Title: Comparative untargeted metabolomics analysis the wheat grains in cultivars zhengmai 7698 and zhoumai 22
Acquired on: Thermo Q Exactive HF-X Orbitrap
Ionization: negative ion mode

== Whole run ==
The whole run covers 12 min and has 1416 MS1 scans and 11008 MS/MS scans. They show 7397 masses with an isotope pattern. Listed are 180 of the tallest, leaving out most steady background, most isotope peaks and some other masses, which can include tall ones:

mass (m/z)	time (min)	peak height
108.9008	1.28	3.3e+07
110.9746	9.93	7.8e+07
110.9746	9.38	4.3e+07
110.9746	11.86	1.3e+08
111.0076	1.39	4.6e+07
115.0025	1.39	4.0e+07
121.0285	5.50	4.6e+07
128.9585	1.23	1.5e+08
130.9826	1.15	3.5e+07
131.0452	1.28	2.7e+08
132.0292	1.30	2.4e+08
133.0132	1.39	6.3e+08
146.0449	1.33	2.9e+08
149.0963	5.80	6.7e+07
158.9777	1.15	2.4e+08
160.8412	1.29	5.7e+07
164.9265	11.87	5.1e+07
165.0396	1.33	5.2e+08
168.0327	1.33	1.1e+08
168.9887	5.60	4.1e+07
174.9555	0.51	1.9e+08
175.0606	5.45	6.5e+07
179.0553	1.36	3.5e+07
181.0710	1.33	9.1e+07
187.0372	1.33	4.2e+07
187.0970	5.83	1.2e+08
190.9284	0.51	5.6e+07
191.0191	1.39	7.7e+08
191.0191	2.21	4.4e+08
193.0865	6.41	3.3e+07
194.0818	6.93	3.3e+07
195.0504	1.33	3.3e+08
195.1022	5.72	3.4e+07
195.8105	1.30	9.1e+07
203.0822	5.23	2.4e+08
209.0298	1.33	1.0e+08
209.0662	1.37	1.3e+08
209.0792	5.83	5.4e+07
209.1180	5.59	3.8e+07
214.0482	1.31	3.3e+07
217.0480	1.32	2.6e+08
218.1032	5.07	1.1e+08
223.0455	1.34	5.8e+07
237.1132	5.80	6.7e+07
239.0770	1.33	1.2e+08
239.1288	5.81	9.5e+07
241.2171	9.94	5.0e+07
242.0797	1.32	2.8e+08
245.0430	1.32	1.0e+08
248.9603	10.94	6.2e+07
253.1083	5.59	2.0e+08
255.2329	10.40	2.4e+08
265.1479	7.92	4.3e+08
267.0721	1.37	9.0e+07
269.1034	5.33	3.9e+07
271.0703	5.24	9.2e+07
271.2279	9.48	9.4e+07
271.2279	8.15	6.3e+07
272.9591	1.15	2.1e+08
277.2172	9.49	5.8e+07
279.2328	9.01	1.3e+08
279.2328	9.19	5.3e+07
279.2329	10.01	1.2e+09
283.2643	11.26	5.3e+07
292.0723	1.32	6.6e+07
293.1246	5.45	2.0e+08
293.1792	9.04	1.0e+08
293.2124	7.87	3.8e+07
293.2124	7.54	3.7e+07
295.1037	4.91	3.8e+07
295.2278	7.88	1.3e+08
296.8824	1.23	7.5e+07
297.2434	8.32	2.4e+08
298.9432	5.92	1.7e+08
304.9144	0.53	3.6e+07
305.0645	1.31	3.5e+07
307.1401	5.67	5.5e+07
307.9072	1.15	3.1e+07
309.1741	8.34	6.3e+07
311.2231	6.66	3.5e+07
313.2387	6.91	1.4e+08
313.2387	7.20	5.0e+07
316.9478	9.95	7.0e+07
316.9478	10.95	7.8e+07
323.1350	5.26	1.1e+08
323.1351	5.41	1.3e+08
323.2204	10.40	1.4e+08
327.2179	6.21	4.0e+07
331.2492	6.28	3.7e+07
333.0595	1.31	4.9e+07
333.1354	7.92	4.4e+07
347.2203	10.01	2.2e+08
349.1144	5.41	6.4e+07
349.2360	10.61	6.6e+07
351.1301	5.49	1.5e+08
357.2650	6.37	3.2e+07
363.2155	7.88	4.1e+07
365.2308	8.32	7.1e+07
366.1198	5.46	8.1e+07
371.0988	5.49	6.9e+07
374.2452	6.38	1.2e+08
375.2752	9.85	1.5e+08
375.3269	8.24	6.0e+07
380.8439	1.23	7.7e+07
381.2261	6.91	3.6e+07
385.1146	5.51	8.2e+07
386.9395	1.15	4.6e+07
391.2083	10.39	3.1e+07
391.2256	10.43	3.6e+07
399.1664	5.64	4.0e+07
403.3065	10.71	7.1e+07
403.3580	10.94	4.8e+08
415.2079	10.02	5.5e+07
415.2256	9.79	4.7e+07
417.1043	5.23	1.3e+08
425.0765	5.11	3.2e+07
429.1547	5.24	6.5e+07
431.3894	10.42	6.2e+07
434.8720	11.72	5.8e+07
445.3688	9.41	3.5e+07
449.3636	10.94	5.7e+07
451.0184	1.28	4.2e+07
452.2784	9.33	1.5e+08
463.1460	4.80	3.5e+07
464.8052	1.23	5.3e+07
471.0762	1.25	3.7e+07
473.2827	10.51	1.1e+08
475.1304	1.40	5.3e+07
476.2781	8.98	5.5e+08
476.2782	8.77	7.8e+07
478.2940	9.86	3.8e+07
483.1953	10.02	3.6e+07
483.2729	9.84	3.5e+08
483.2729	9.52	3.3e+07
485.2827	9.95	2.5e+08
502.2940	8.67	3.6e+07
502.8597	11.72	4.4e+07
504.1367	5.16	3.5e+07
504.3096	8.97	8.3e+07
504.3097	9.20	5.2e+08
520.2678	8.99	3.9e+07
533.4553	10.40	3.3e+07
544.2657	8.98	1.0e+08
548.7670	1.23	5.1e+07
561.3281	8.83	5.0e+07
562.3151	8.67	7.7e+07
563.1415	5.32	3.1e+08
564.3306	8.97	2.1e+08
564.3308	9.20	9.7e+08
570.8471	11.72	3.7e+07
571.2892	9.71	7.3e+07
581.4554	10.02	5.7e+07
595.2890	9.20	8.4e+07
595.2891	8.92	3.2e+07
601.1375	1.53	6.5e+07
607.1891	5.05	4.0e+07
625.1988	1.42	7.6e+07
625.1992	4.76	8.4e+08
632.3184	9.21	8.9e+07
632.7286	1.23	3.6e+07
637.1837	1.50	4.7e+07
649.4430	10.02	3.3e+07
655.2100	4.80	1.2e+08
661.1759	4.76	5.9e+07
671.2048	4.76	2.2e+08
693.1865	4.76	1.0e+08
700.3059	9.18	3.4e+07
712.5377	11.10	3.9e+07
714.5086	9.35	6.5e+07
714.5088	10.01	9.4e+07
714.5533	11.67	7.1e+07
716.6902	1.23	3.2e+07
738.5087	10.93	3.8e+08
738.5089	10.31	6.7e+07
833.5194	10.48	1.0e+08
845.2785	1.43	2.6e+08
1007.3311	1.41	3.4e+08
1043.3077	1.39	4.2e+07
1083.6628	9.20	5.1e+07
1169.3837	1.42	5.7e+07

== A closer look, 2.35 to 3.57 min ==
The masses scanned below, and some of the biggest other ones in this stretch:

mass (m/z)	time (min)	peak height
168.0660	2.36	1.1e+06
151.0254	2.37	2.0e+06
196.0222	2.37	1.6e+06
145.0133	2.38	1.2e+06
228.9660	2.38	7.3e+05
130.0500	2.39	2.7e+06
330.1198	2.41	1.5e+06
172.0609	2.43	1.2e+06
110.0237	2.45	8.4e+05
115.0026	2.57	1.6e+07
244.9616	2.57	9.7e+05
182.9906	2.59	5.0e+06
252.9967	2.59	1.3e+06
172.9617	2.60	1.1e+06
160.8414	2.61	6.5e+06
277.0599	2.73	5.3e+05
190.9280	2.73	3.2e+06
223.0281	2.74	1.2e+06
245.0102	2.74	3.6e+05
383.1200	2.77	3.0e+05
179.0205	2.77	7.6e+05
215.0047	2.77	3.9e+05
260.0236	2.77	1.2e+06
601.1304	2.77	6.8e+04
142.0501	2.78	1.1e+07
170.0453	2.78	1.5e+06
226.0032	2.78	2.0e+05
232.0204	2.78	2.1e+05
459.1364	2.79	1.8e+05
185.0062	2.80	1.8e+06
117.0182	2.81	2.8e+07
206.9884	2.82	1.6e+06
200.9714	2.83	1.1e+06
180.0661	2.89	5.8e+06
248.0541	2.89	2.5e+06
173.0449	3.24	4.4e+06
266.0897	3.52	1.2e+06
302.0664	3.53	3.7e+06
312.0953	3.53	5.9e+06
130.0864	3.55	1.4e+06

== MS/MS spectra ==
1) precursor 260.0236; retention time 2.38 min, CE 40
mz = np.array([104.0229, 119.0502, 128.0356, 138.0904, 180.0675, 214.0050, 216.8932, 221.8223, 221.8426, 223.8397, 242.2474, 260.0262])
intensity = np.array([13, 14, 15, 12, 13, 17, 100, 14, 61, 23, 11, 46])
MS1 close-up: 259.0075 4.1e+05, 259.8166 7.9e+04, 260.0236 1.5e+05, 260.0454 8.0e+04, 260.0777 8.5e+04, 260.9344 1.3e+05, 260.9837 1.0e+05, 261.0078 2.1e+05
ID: Ion formula probably C9H10NO6S-. A better scan would help confirm this. Much of the strong signal is not assigned to this ion. The spectrum may be mixed.

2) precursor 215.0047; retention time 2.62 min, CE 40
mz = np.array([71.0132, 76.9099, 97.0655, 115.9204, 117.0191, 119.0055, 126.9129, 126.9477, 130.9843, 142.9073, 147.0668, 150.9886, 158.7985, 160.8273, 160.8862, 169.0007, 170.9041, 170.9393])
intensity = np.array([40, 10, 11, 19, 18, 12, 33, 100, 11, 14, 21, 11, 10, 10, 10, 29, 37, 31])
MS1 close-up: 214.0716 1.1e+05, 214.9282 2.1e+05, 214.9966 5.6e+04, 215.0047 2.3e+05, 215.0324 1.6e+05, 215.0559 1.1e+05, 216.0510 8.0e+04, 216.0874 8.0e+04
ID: Unknown. The spectrum may be mixed.

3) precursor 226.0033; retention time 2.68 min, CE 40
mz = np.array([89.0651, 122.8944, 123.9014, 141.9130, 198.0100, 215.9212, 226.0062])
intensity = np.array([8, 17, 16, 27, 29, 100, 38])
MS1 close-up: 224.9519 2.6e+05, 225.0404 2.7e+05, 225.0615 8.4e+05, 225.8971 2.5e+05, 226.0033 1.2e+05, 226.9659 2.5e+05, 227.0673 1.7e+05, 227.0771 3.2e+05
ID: Reads as inorganic or metal-containing ion. (p = 0.65) The spectrum may be mixed.

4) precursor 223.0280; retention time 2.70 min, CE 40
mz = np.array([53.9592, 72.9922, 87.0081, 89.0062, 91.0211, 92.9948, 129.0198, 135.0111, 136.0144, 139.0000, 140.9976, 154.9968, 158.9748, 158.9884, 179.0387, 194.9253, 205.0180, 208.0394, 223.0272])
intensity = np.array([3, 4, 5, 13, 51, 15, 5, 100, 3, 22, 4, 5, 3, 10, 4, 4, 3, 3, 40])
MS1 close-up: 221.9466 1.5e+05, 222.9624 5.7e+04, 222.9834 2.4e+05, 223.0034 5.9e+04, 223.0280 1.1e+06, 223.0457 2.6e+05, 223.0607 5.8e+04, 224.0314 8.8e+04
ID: Ion C7H11O6S-, likely [M-H]- of C7H12O6S; structure open. A better scan would help confirm this. (p = 0.75).
Structure candidates for C7H12O6S [M-H]-, most likely first:
- O=C(O)C(O)CCSCC(O)C(=O)O (in silico) 12%
- other 88%

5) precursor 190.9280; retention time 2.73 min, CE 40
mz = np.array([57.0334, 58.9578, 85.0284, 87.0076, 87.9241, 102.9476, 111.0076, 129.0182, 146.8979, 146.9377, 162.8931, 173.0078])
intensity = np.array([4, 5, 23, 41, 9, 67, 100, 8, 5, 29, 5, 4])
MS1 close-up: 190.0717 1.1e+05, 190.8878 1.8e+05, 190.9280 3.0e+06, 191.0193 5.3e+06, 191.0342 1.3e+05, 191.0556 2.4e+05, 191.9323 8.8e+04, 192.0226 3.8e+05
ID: Reads as inorganic or metal-containing ion. (p = 0.80) The spectrum may be mixed.

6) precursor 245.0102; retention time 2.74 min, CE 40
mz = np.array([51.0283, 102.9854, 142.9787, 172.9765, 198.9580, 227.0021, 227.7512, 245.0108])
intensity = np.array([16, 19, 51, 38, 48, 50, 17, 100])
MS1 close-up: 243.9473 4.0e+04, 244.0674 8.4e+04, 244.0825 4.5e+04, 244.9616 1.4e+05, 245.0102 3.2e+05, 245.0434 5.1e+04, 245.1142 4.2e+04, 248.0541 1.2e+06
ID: Reads as inorganic or metal-containing ion. (p = 0.65) The spectrum may be mixed.

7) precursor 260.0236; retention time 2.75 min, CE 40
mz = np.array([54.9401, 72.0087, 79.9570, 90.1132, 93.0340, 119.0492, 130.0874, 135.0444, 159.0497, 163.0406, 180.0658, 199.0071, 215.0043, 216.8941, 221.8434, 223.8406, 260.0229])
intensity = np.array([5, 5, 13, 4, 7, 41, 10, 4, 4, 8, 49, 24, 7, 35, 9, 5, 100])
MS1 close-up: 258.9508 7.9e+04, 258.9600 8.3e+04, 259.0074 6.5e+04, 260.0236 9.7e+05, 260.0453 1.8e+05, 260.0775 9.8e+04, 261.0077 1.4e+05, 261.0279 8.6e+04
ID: [M-H]- of C9H11NO6S; best candidate, uncertain: tyrosine O-sulfate, NC(Cc1ccc(OS(=O)(=O)O)cc1)C(=O)O. (p = 0.58). Class: Carboxylic acids and derivatives. A better scan would help confirm this.
Structure candidates for C9H11NO6S [M-H]-, most likely first:
- tyrosine O-sulfate, NC(Cc1ccc(OS(=O)(=O)O)cc1)C(=O)O 58%
- other 42%

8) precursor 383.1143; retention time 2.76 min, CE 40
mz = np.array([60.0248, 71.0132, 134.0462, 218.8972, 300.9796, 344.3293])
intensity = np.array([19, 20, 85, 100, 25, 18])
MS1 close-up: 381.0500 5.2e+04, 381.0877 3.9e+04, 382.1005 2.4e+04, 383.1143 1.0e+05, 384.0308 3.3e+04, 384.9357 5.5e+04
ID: No annotation.

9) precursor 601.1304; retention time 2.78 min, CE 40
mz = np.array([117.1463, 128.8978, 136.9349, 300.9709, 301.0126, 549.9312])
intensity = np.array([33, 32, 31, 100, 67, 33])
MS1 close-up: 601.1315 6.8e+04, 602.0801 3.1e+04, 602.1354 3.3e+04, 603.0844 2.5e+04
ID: Reads as inorganic or metal-containing ion. (p = 0.65)

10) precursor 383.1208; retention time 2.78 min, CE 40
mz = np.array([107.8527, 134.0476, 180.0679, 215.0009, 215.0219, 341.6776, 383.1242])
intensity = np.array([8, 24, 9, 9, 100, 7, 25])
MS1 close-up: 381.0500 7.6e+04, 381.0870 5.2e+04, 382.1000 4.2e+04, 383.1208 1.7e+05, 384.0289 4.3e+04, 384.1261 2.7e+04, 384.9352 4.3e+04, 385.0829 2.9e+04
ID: Ion formula probably C14H23O12-. A better scan would help confirm this. Much of the strong signal is not assigned to this ion.

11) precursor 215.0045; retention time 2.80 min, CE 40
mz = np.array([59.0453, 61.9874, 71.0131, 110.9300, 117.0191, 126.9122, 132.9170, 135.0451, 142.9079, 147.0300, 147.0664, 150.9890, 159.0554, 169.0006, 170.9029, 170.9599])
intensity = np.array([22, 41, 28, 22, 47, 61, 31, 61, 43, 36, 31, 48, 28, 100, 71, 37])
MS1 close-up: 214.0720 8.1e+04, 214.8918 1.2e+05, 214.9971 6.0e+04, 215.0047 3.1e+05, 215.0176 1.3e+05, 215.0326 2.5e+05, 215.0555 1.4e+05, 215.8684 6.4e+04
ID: Ion formula probably C4H7O10-. May be an in-source fragment. Much of the strong signal is not assigned to this ion. The spectrum may be mixed.

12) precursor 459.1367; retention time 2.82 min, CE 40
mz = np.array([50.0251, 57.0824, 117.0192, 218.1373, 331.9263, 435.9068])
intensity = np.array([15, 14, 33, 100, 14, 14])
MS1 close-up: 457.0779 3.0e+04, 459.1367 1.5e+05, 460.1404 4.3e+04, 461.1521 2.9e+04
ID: Ion formula probably C16H27O15-. A better scan would help confirm this. Much of the strong signal is not assigned to this ion.

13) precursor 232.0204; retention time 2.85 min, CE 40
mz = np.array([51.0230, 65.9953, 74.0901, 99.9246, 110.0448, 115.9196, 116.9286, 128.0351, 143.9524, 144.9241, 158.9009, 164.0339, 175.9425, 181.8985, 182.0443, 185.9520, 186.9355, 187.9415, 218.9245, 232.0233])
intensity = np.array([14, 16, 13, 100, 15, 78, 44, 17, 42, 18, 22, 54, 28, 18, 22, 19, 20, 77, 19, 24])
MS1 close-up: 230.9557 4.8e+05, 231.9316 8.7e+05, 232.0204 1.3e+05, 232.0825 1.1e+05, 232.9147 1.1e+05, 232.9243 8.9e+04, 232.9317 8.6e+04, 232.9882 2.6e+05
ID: Reads as inorganic or metal-containing ion. (p = 0.80) The spectrum may be mixed.

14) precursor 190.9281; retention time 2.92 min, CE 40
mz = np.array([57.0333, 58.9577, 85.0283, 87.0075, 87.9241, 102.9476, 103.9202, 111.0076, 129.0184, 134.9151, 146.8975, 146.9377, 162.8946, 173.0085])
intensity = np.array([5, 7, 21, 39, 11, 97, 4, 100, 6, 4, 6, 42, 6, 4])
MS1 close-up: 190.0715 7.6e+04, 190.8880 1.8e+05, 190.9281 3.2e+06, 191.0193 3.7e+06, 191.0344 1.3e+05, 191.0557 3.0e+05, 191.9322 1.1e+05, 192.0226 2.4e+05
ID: Reads as inorganic or metal-containing ion. (p = 0.80) The spectrum may be mixed.

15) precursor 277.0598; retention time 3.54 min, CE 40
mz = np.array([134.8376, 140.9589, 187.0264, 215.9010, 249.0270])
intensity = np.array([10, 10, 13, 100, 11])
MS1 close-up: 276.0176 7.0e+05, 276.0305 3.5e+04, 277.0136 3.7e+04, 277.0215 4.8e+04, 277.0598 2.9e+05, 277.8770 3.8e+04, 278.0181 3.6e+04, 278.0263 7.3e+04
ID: Reads as inorganic or metal-containing ion. (p = 0.65)

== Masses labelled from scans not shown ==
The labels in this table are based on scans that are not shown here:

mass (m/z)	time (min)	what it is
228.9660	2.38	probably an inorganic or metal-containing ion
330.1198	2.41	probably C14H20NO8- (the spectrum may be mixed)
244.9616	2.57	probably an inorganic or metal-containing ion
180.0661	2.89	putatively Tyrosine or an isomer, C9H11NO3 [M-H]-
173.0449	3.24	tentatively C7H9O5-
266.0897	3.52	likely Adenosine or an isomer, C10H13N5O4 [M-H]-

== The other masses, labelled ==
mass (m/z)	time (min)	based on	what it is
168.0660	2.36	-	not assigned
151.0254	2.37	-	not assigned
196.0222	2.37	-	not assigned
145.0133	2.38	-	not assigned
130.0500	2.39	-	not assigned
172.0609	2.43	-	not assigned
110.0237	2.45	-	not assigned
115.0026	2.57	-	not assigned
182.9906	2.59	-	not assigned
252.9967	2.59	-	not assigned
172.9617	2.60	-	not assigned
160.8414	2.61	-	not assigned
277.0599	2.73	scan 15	probably an inorganic or metal-containing ion
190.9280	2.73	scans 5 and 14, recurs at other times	probably an inorganic or metal-containing ion (perhaps background, or a peak's tail)
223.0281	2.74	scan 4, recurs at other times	probably C7H12O6S [M-H]- (perhaps background, or a peak's tail)
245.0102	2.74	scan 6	probably an inorganic or metal-containing ion
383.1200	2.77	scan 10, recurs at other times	tentatively C14H23O12- (the spectrum may be mixed) (perhaps background, or a peak's tail)
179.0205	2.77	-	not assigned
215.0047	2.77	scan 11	tentatively C4H7O10- (the spectrum may be mixed)
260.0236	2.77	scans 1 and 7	tentatively tyrosine O-sulfate, C9H11NO6S [M-H]-
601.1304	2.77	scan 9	probably an inorganic or metal-containing ion
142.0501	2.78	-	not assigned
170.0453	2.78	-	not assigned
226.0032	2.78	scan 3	probably an inorganic or metal-containing ion
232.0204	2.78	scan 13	probably an inorganic or metal-containing ion
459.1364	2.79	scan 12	tentatively C16H27O15- (the spectrum may be mixed)
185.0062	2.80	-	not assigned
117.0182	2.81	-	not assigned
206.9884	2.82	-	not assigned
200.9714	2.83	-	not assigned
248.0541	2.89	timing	probably [M-H+HCOONa]- of the molecule that gives 180.0661 (putatively Tyrosine or an isomer)
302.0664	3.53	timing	probably [M+Cl]- of the molecule that gives 266.0897 (likely Adenosine or an isomer)
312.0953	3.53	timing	probably [M+HCOO]- of the molecule that gives 266.0897 (likely Adenosine or an isomer)
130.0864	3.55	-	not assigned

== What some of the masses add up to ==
- At 2.89 min, 2 masses probably come from one molecule, putatively Tyrosine or an isomer (C9H11NO3): 180.0661 [M-H]- and 248.0541 [M-H+HCOONa]-.
- At 3.52 min, 3 masses probably come from one molecule, likely Adenosine or an isomer (C10H13N5O4): 266.0897 [M-H]-, 312.0953 [M+HCOO]- and 302.0664 [M+Cl]-.